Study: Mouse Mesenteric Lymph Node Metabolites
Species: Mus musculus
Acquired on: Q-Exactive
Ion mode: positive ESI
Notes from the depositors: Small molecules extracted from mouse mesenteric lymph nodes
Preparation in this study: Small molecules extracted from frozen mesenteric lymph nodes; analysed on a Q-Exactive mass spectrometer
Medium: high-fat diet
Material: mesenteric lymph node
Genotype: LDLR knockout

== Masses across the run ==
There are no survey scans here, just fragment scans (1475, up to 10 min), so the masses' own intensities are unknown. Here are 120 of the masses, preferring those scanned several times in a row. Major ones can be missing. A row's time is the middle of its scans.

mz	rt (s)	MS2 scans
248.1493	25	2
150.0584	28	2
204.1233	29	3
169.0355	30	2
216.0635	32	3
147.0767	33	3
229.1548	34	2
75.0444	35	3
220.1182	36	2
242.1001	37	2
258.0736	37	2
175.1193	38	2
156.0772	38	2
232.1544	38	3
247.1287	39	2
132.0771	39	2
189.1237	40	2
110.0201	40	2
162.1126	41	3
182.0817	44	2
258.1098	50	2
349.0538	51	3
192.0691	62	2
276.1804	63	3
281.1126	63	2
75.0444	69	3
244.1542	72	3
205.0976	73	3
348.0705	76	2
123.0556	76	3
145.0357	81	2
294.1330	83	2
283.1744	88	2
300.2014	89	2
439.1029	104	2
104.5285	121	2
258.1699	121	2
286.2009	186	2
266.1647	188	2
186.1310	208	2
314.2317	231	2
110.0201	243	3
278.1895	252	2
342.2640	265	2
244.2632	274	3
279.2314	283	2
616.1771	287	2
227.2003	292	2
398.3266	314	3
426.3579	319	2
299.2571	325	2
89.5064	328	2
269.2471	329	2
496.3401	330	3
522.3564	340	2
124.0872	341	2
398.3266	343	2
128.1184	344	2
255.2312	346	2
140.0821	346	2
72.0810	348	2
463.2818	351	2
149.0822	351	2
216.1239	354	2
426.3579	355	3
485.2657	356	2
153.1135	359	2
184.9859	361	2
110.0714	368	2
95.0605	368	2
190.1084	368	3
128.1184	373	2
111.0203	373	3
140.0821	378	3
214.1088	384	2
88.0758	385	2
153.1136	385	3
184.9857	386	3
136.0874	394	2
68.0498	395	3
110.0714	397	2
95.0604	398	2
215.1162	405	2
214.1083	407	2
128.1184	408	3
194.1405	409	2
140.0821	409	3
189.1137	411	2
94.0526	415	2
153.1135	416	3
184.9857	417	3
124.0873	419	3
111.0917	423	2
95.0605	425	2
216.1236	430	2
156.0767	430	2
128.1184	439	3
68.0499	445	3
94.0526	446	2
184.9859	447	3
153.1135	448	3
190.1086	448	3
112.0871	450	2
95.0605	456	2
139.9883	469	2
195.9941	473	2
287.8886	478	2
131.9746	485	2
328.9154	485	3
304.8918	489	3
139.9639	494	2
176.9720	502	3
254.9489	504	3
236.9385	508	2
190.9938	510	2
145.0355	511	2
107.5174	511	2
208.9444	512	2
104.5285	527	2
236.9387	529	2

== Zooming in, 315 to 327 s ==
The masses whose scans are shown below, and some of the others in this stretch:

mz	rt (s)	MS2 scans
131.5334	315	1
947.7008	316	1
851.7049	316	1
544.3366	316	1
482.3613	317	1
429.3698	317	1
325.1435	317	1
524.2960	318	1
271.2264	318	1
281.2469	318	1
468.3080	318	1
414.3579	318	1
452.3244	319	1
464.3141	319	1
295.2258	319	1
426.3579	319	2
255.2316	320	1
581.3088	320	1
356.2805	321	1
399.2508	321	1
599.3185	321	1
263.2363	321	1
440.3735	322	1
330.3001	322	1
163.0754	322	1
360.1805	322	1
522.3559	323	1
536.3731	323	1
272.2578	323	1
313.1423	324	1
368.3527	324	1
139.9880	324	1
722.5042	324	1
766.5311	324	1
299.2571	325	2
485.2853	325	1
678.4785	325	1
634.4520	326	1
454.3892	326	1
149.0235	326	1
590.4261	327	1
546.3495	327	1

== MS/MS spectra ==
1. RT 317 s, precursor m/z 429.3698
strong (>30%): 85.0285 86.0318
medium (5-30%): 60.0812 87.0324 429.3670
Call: Ion formula probably C24H49N2O4+. This ion alone may not settle the call. (p = 0.72).
Peak assignments: m/z 429.3670 C24H49N2O4+ precursor | m/z 85.0285 C4H5O2+ | m/z 60.0812 C3H10N+

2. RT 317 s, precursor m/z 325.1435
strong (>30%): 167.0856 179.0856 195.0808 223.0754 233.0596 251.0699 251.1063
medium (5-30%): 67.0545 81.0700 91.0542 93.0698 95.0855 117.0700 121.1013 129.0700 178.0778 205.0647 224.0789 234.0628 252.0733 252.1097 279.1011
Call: Ion C20H21O4+, likely [M+H]+ of C20H20O4; structure open. (p = 0.95).
Peak assignments: m/z 279.1011 C18H15O3+ loss of C2H6O | m/z 251.1063 C17H15O2+ loss of C3H6O2 | m/z 251.0699 C16H11O3+ loss of C4H10O | m/z 223.0754 C15H11O2+ | m/z 205.0647 C15H9O+ | m/z 195.0808 C14H11O+ | m/z 179.0856 C14H11+ | m/z 167.0856 C13H11+ | m/z 129.0700 C10H9+ | m/z 121.1013 C9H13+ | m/z 117.0700 C9H9+ | m/z 95.0855 C7H11+ | m/z 93.0698 C7H9+ | m/z 91.0542 C7H7+ | m/z 81.0700 C6H9+ | m/z 67.0545 C5H7+
Structure candidates for C20H20O4 [M+H]+, most likely first: diethyl (E)-2,3-diphenylbut-2-enedioate, CCOC(=O)C(=C(C(=O)OCC)c1ccccc1)c1ccccc1 (34%) | other (66%)

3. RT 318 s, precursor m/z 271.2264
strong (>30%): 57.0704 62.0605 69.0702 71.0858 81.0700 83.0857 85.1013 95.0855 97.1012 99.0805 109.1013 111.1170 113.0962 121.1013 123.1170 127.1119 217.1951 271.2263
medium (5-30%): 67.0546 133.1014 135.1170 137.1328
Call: Ion C16H31O3+, likely [M+H]+ of C16H30O3; structure open. (p = 0.93). Likely class: Fatty Acyls.
Peak assignments: m/z 271.2263 C16H31O3+ precursor | m/z 217.1951 C16H25+ loss of 3 H2O | m/z 137.1328 C10H17+ | m/z 135.1170 C10H15+ | m/z 133.1014 C10H13+ | m/z 127.1119 C8H15O+ | m/z 123.1170 C9H15+ | m/z 121.1013 C9H13+ | m/z 113.0962 C7H13O+ | m/z 111.1170 C8H15+ | m/z 109.1013 C8H13+ | m/z 99.0805 C6H11O+ | m/z 97.1012 C7H13+ | m/z 95.0855 C7H11+ | m/z 85.1013 C6H13+ | m/z 83.0857 C6H11+ | m/z 81.0700 C6H9+ | m/z 71.0858 C5H11+ | m/z 69.0702 C5H9+ | m/z 67.0546 C5H7+ | m/z 57.0704 C4H9+

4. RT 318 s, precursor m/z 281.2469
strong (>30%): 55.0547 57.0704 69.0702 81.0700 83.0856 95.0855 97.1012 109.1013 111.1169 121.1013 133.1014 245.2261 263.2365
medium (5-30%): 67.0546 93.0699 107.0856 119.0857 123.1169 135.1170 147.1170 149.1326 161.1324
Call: Ion formula C18H33O2+; adduct and structure open. (p = 1.00). Likely class: Fatty Acyls.
Peak assignments: m/z 263.2365 C18H31O+ loss of H2O | m/z 245.2261 C18H29+ loss of 2 H2O | m/z 149.1326 C11H17+ | m/z 147.1170 C11H15+ | m/z 135.1170 C10H15+ | m/z 133.1014 C10H13+ | m/z 123.1169 C9H15+ | m/z 121.1013 C9H13+ | m/z 119.0857 C9H11+ | m/z 111.1169 C8H15+ | m/z 109.1013 C8H13+ | m/z 107.0856 C8H11+ | m/z 97.1012 C7H13+ | m/z 95.0855 C7H11+ | m/z 93.0699 C7H9+ | m/z 83.0856 C6H11+ | m/z 81.0700 C6H9+ | m/z 69.0702 C5H9+ | m/z 67.0546 C5H7+ | m/z 57.0704 C4H9+ | m/z 55.0547 C4H7+

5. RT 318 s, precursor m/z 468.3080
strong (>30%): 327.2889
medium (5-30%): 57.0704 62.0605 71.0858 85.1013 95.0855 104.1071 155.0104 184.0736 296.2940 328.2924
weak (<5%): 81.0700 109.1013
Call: Ion formula C22H47NO7P+; adduct and structure open. (p = 1.00). Likely class: Glycerophospholipids.
Peak assignments: m/z 327.2889 C20H39O3+ | m/z 296.2940 C19H38NO+ | m/z 184.0736 C5H15NO4P+ | m/z 155.0104 C3H8O5P+ | m/z 109.1013 C8H13+ | m/z 104.1071 C5H14NO+ | m/z 95.0855 C7H11+ | m/z 85.1013 C6H13+ | m/z 81.0700 C6H9+ | m/z 71.0858 C5H11+ | m/z 62.0605 C2H8NO+ | m/z 57.0704 C4H9+

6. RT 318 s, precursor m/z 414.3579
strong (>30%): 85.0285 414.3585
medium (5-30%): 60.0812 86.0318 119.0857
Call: Level 3: CAR 17:0 | C24H47NO4 | [M+H]+. Branching and the place of the chain on the backbone are not determined.
Peak assignments: m/z 414.3585 C24H48NO4+ precursor | m/z 119.0857 C9H11+ | m/z 85.0285 C4H5O2+ | m/z 60.0812 C3H10N+

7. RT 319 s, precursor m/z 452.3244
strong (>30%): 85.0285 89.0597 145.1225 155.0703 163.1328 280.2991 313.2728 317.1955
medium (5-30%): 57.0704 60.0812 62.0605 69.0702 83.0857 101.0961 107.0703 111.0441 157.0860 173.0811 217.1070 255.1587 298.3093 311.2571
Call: Ion formula C22H46NO8+; adduct and structure open. (p = 0.96).
Peak assignments: m/z 313.2728 C19H37O3+ | m/z 311.2571 C19H35O3+ | m/z 298.3093 C19H40NO+ | m/z 280.2991 C19H38N+ | m/z 217.1070 C10H17O5+ | m/z 173.0811 C8H13O4+ | m/z 163.1328 C8H19O3+ | m/z 157.0860 C8H13O3+ | m/z 155.0703 C8H11O3+ | m/z 145.1225 C8H17O2+ | m/z 111.0441 C6H7O2+ | m/z 107.0703 C4H11O3+ | m/z 101.0961 C6H13O+ | m/z 89.0597 C4H9O2+ | m/z 85.0285 C4H5O2+ | m/z 83.0857 C6H11+ | m/z 69.0702 C5H9+ | m/z 57.0704 C4H9+

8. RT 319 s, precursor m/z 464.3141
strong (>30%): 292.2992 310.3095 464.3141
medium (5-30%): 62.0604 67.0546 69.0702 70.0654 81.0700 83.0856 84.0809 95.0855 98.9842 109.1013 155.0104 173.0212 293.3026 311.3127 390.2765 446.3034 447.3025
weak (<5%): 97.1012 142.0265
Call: Ion C23H47NO6P+, likely [M+H]+ of C23H46NO6P; structure open. (p = 0.97). Likely class: Glycerophospholipids.
Peak assignments: m/z 464.3141 C23H47NO6P+ precursor | m/z 446.3034 C23H45NO5P+ loss of H2O | m/z 390.2765 C20H41NO4P+ loss of C3H6O2 | m/z 310.3095 C20H40NO+ | m/z 292.2992 C20H38N+ | m/z 173.0212 C3H10O6P+ | m/z 155.0104 C3H8O5P+ | m/z 142.0265 C2H9NO4P+ | m/z 109.1013 C8H13+ | m/z 98.9842 H4O4P+ | m/z 97.1012 C7H13+ | m/z 95.0855 C7H11+ | m/z 84.0809 C5H10N+ | m/z 83.0856 C6H11+ | m/z 81.0700 C6H9+ | m/z 70.0654 C4H8N+ | m/z 69.0702 C5H9+ | m/z 67.0546 C5H7+ | m/z 62.0604 C2H8NO+
Structure candidates for C23H46NO6P [M+H]+, most likely first: CCCCCC=CCC=CCCCCCCCCNCCOP(=O)(O)OCC(O)CO (in silico) (13%) | other (87%)

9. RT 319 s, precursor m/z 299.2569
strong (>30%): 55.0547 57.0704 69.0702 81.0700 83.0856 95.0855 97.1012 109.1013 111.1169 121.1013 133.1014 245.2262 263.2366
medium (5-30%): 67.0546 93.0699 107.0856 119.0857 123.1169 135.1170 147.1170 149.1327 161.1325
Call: Ion formula C18H35O3+; adduct and structure open. (p = 1.00).
Peak assignments: m/z 263.2366 C18H31O+ loss of 2 H2O | m/z 245.2262 C18H29+ loss of 3 H2O | m/z 161.1325 C12H17+ | m/z 149.1327 C11H17+ | m/z 147.1170 C11H15+ | m/z 135.1170 C10H15+ | m/z 133.1014 C10H13+ | m/z 123.1169 C9H15+ | m/z 121.1013 C9H13+ | m/z 119.0857 C9H11+ | m/z 111.1169 C8H15+ | m/z 109.1013 C8H13+ | m/z 107.0856 C8H11+ | m/z 97.1012 C7H13+ | m/z 95.0855 C7H11+ | m/z 93.0699 C7H9+ | m/z 83.0856 C6H11+ | m/z 81.0700 C6H9+ | m/z 69.0702 C5H9+ | m/z 67.0546 C5H7+ | m/z 57.0704 C4H9+ | m/z 55.0547 C4H7+

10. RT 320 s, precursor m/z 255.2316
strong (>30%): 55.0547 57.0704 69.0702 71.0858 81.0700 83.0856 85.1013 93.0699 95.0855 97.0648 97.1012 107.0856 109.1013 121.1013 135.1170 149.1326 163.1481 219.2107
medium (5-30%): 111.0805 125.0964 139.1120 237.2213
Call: Ion formula C16H31O2+; adduct and structure open. (p = 1.00). Likely class: Fatty Acyls.
Peak assignments: m/z 237.2213 C16H29O+ loss of H2O | m/z 219.2107 C16H27+ loss of 2 H2O | m/z 139.1120 C9H15O+ | m/z 135.1170 C10H15+ | m/z 125.0964 C8H13O+ | m/z 121.1013 C9H13+ | m/z 111.0805 C7H11O+ | m/z 109.1013 C8H13+ | m/z 107.0856 C8H11+ | m/z 97.1012 C7H13+ | m/z 97.0648 C6H9O+ | m/z 95.0855 C7H11+ | m/z 93.0699 C7H9+ | m/z 85.1013 C6H13+ | m/z 83.0856 C6H11+ | m/z 81.0700 C6H9+ | m/z 71.0858 C5H11+ | m/z 69.0702 C5H9+ | m/z 57.0704 C4H9+ | m/z 55.0547 C4H7+

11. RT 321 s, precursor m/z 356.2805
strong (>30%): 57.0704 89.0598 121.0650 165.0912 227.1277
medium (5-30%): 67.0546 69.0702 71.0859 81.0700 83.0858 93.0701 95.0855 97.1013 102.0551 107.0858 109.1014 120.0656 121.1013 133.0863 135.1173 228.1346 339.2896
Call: Ion formula C20H38NO4+; adduct and structure open. (p = 1.00).
Peak assignments: m/z 227.1277 C12H19O4+ | m/z 165.0912 C10H13O2+ | m/z 135.1173 C10H15+ | m/z 121.1013 C9H13+ | m/z 121.0650 C8H9O+ | m/z 109.1014 C8H13+ | m/z 107.0858 C8H11+ | m/z 97.1013 C7H13+ | m/z 95.0855 C7H11+ | m/z 93.0701 C7H9+ | m/z 83.0858 C6H11+ | m/z 81.0700 C6H9+ | m/z 71.0859 C5H11+ | m/z 69.0702 C5H9+ | m/z 67.0546 C5H7+ | m/z 57.0704 C4H9+

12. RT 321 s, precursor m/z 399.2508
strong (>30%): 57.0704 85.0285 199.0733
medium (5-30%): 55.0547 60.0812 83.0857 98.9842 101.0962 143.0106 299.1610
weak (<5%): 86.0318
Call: Best structure, with high confidence: Tri(butoxyethyl)phosphate, CCCCOCCOP(=O)(OCCOCCCC)OCCOCCCC (C18H39O7P, [M+H]+). (p = 0.93).
Peak assignments: m/z 299.1610 C12H28O6P+ (piece *OP(=O)(OCCOCCCC)OCCOCCCC) | m/z 199.0733 C6H16O5P+ | m/z 143.0106 C2H8O5P+ | m/z 101.0962 C6H13O+ (piece *CCOCCCC) | m/z 98.9842 H4O4P+ | m/z 85.0285 C4H5O2+ | m/z 83.0857 C6H11+ | m/z 57.0704 C4H9+ (piece *CCCC) | m/z 55.0547 C4H7+
Structure candidates for C18H39O7P [M+H]+, most likely first: Tri(butoxyethyl)phosphate, CCCCOCCOP(=O)(OCCOCCCC)OCCOCCCC (93%) | other (7%)

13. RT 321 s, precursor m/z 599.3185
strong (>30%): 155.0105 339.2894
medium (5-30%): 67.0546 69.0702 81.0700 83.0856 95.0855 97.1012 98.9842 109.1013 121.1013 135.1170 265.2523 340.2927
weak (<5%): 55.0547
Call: [M+H]+ of LPI 18:1, C27H51O12P. (p = 0.95).
Peak assignments: m/z 339.2894 C21H39O3+ | m/z 265.2523 C18H33O+ | m/z 155.0105 C3H8O5P+ | m/z 135.1170 C10H15+ | m/z 121.1013 C9H13+ | m/z 109.1013 C8H13+ | m/z 98.9842 H4O4P+ | m/z 97.1012 C7H13+ | m/z 95.0855 C7H11+ | m/z 83.0856 C6H11+ | m/z 81.0700 C6H9+ | m/z 69.0702 C5H9+ | m/z 67.0546 C5H7+ | m/z 55.0547 C4H7+

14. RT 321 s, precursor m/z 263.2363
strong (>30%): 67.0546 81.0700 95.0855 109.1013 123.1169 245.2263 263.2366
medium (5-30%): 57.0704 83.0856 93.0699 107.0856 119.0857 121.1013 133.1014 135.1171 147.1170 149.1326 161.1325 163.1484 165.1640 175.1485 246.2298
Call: Ion formula C18H31O+; adduct and structure open. (p = 1.00).
Peak assignments: m/z 263.2366 C18H31O+ precursor | m/z 245.2263 C18H29+ loss of H2O | m/z 175.1485 C13H19+ loss of C5H12O | m/z 165.1640 C12H21+ loss of C6H10O | m/z 163.1484 C12H19+ | m/z 161.1325 C12H17+ | m/z 149.1326 C11H17+ | m/z 147.1170 C11H15+ | m/z 135.1171 C10H15+ | m/z 133.1014 C10H13+ | m/z 123.1169 C9H15+ | m/z 121.1013 C9H13+ | m/z 119.0857 C9H11+ | m/z 109.1013 C8H13+ | m/z 107.0856 C8H11+ | m/z 95.0855 C7H11+ | m/z 93.0699 C7H9+ | m/z 83.0856 C6H11+ | m/z 81.0700 C6H9+ | m/z 67.0546 C5H7+ | m/z 57.0704 C4H9+

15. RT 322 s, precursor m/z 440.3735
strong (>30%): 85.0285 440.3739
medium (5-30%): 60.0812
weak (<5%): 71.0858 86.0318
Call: CAR 19:1, C26H49NO4, [M+H]+; acylcarnitine by its class-specific fragments.
Peak assignments: m/z 440.3739 C26H50NO4+ precursor | m/z 85.0285 C4H5O2+ | m/z 71.0858 C5H11+ | m/z 60.0812 C3H10N+

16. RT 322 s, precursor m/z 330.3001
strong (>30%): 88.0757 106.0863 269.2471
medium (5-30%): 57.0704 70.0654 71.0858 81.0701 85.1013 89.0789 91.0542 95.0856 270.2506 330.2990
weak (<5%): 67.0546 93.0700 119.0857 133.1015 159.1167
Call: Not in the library, but it fragments like Lauryl diethanolamide (CCCCCCCCCCCC(=O)N(CCO)CCO) offset by +42.0470 = +C3H6. Formula C19H39NO3, [M+H]+. Reads as C3H6 more (longer chain). The link is tentative.
Peak assignments: m/z 330.2990 C19H40NO3+ precursor | m/z 269.2471 C17H33O2+ loss of C2H7NO | m/z 106.0863 C4H12NO2+ | m/z 95.0856 C7H11+ | m/z 88.0757 C4H10NO+ | m/z 85.1013 C6H13+ | m/z 81.0701 C6H9+ | m/z 71.0858 C5H11+ | m/z 70.0654 C4H8N+ | m/z 67.0546 C5H7+ | m/z 57.0704 C4H9+

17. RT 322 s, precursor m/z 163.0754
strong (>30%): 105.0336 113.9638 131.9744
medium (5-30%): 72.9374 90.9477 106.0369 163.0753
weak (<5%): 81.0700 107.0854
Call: Ion formula C10H11O2+; adduct and structure open. Some main peaks are unassigned, so the spectrum may be mixed.

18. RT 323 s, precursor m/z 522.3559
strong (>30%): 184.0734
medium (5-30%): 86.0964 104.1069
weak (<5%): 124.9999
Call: lysophosphatidylcholine; LPC 18:1; C26H52NO7P; [M+H]+.
Peak assignments: m/z 184.0734 C5H15NO4P+ | m/z 124.9999 C2H6O4P+ | m/z 104.1069 C5H14NO+ | m/z 86.0964 C5H12N+

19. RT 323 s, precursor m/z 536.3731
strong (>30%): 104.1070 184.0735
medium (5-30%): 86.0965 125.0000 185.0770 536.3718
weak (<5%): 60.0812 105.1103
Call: lysophosphatidylcholine; LPC 19:1; C27H54NO7P; [M+H]+.
Peak assignments: m/z 536.3718 C27H55NO7P+ precursor | m/z 184.0735 C5H15NO4P+ | m/z 125.0000 C2H6O4P+ | m/z 104.1070 C5H14NO+ | m/z 86.0965 C5H12N+ | m/z 60.0812 C3H10N+

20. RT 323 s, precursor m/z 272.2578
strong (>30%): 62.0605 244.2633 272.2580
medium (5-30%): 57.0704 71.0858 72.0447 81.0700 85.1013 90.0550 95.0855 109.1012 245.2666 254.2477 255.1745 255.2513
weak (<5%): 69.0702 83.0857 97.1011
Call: [M+H]+ of NAE 14:0, C16H33NO2 (rule-based lipid annotation).
Peak assignments: m/z 272.2580 C16H34NO2+ precursor | m/z 254.2477 C16H32NO+ loss of H2O | m/z 244.2633 C15H34NO+ loss of CO | m/z 109.1012 C8H13+ | m/z 97.1011 C7H13+ | m/z 95.0855 C7H11+ | m/z 90.0550 C3H8NO2+ | m/z 85.1013 C6H13+ | m/z 83.0857 C6H11+ | m/z 81.0700 C6H9+ | m/z 72.0447 C3H6NO+ | m/z 71.0858 C5H11+ | m/z 69.0702 C5H9+ | m/z 62.0605 C2H8NO+ | m/z 57.0704 C4H9+

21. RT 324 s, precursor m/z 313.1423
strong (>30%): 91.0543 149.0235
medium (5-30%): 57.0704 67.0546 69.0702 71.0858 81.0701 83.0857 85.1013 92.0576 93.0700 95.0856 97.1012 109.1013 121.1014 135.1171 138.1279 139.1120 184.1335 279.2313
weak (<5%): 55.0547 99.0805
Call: [M+H]+ of C19H20O4; probably Benzyl butyl phthalate, CCCCOC(=O)c1ccccc1C(=O)OCc1ccccc1 or a near isomer. (p = 0.81).
Peak assignments: m/z 149.0235 C8H5O3+ | m/z 139.1120 C9H15O+ | m/z 135.1171 C10H15+ | m/z 121.1014 C9H13+ | m/z 109.1013 C8H13+ | m/z 99.0805 C6H11O+ | m/z 97.1012 C7H13+ | m/z 95.0856 C7H11+ | m/z 93.0700 C7H9+ | m/z 91.0543 C7H7+ | m/z 85.1013 C6H13+ | m/z 83.0857 C6H11+ | m/z 81.0701 C6H9+ | m/z 71.0858 C5H11+ | m/z 69.0702 C5H9+ | m/z 67.0546 C5H7+ | m/z 57.0704 C4H9+ | m/z 55.0547 C4H7+
Structure candidates for C19H20O4 [M+H]+, most likely first: Benzyl butyl phthalate, CCCCOC(=O)c1ccccc1C(=O)OCc1ccccc1 (35%) | other (65%)

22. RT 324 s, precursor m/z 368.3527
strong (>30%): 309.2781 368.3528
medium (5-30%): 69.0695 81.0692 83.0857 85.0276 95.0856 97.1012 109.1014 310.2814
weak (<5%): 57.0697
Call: A weak lead: FA 18:1 ester of choline, C23H46NO2, [M]+. (p = 0.63).
Peak assignments: m/z 368.3528 C23H46NO2+ precursor | m/z 309.2781 C20H37O2+ loss of C3H9N | m/z 109.1014 C8H13+ | m/z 97.1012 C7H13+ | m/z 95.0856 C7H11+ | m/z 85.0276 C4H5O2+ | m/z 83.0857 C6H11+ | m/z 81.0692 C6H9+ | m/z 69.0695 C5H9+ | m/z 57.0697 C4H9+

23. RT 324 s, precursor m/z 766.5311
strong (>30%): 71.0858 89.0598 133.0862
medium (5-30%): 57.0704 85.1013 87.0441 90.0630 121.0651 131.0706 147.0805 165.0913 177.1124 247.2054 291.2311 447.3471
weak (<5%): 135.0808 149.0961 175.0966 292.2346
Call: [M+NH4]+ of C39H72O13; a weak lead is CCCCCCCCCc1ccc(OCCOCCOCCOCCOCCOCCOCCOCCOCCOCCOCCOCCO)cc1 or something close to it. (p = 0.52).
Peak assignments: m/z 291.2311 C19H31O2+ | m/z 247.2054 C17H27O+ | m/z 177.1124 C8H17O4+ | m/z 175.0966 C8H15O4+ | m/z 165.0913 C10H13O2+ | m/z 149.0961 C10H13O+ | m/z 147.0805 C10H11O+ | m/z 135.0808 C9H11O+ | m/z 133.0862 C6H13O3+ | m/z 131.0706 C6H11O3+ | m/z 121.0651 C8H9O+ | m/z 89.0598 C4H9O2+ | m/z 87.0441 C4H7O2+ | m/z 85.1013 C6H13+ | m/z 71.0858 C5H11+ | m/z 57.0704 C4H9+
Structure candidates for C39H72O13 [M+NH4]+, most likely first: CCCCCCCCCc1ccc(OCCOCCOCCOCCOCCOCCOCCOCCOCCOCCOCCOCCO)cc1 (33%) | CCCCCCC(C)(C)c1ccc(OCCOCCOCCOCCOCCOCCOCCOCCOCCOCCOCCOCCO)cc1 (4%) | other (63%)

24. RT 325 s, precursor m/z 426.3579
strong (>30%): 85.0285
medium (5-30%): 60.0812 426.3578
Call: Ion formula C25H48NO4+; adduct and structure open. (p = 1.00). Likely class: Fatty Acyls.
Peak assignments: m/z 426.3578 C25H48NO4+ precursor | m/z 85.0285 C4H5O2+ | m/z 60.0812 C3H10N+

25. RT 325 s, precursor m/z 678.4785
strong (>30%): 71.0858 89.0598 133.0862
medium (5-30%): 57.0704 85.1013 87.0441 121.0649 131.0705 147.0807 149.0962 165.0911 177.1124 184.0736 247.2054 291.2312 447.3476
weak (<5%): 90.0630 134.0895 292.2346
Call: [M+NH4]+ of C35H64O11; a weak lead is CCCCCCCCCc1ccc(OCCOCCOCCOCCOCCOCCOCCOCCOCCOCCO)cc1 or something close to it. (p = 0.52).
Peak assignments: m/z 291.2312 C19H31O2+ | m/z 247.2054 C17H27O+ | m/z 177.1124 C8H17O4+ | m/z 165.0911 C10H13O2+ | m/z 149.0962 C10H13O+ | m/z 147.0807 C10H11O+ | m/z 133.0862 C6H13O3+ | m/z 131.0705 C6H11O3+ | m/z 121.0649 C8H9O+ | m/z 89.0598 C4H9O2+ | m/z 87.0441 C4H7O2+ | m/z 85.1013 C6H13+ | m/z 71.0858 C5H11+ | m/z 57.0704 C4H9+
Structure candidates for C35H64O11 [M+NH4]+, most likely first: CCCCCCCCCc1ccc(OCCOCCOCCOCCOCCOCCOCCOCCOCCOCCO)cc1 (17%) | CCCCCCC(C)(C)c1ccc(OCCOCCOCCOCCOCCOCCOCCOCCOCCOCCO)cc1 (14%) | CC(C)CC(C)CC(C)c1ccc(OCCOCCOCCOCCOCCOCCOCCOCCOCCOCCO)cc1 (6%) | other (63%)

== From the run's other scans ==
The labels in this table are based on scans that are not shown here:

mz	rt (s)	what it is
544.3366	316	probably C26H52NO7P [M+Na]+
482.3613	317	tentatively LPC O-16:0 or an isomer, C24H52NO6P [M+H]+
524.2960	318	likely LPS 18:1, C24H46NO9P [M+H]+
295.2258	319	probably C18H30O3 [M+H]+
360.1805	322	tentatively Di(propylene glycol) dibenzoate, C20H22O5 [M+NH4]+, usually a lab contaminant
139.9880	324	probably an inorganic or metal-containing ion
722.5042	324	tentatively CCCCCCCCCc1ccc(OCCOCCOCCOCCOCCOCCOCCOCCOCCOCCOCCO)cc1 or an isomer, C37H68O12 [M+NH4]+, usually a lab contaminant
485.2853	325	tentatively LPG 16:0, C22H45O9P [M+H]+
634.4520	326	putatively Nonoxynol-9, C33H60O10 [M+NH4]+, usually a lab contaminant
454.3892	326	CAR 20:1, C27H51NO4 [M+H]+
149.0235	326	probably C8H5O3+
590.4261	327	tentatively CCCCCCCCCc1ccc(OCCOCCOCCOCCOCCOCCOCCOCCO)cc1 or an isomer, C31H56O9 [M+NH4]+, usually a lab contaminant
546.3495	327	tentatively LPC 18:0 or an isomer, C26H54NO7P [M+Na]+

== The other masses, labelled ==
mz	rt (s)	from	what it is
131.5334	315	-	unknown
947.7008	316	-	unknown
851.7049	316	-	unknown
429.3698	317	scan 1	tentatively C24H49N2O4+
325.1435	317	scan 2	probably C20H20O4 [M+H]+
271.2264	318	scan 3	probably C16H30O3 [M+H]+
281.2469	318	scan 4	C18H33O2+
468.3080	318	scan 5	C22H47NO7P+
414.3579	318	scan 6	CAR 17:0, C24H47NO4 [M+H]+
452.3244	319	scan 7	C22H46NO8+
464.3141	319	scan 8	probably C23H46NO6P [M+H]+
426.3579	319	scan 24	C25H48NO4+
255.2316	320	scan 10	C16H31O2+
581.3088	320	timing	probably [M+H-H2O]+ of the molecule that gives 599.3185 (LPI 18:1)
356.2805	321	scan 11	C20H38NO4+
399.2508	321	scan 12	Tri(butoxyethyl)phosphate, C18H39O7P [M+H]+, usually a lab contaminant
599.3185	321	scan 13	LPI 18:1, C27H51O12P [M+H]+
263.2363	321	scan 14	C18H31O+
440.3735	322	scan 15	CAR 19:1, C26H49NO4 [M+H]+
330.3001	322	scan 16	probably C19H39NO3 [M+H]+
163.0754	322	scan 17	probably C10H11O2+ (the spectrum may be mixed)
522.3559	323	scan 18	LPC 18:1, C26H52NO7P [M+H]+
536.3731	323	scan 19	LPC 19:1, C27H54NO7P [M+H]+
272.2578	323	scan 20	NAE 14:0, C16H33NO2 [M+H]+
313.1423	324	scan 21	likely Benzyl butyl phthalate or an isomer, C19H20O4 [M+H]+, usually a lab contaminant
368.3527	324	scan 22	tentatively FA 18:1 ester of choline, C23H46NO2 [M]+
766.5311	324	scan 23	tentatively CCCCCCCCCc1ccc(OCCOCCOCCOCCOCCOCCOCCOCCOCCOCCOCCOCCO)cc1 or an isomer, C39H72O13 [M+NH4]+, usually a lab contaminant
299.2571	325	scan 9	C18H35O3+
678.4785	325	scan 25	tentatively CCCCCCCCCc1ccc(OCCOCCOCCOCCOCCOCCOCCOCCOCCOCCO)cc1 or an isomer, C35H64O11 [M+NH4]+, usually a lab contaminant

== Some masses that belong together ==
- At 321 s, 2 masses probably come from one molecule, LPI 18:1 (C27H51O12P): 599.3185 [M+H]+ and 581.3088 [M+H-H2O]+.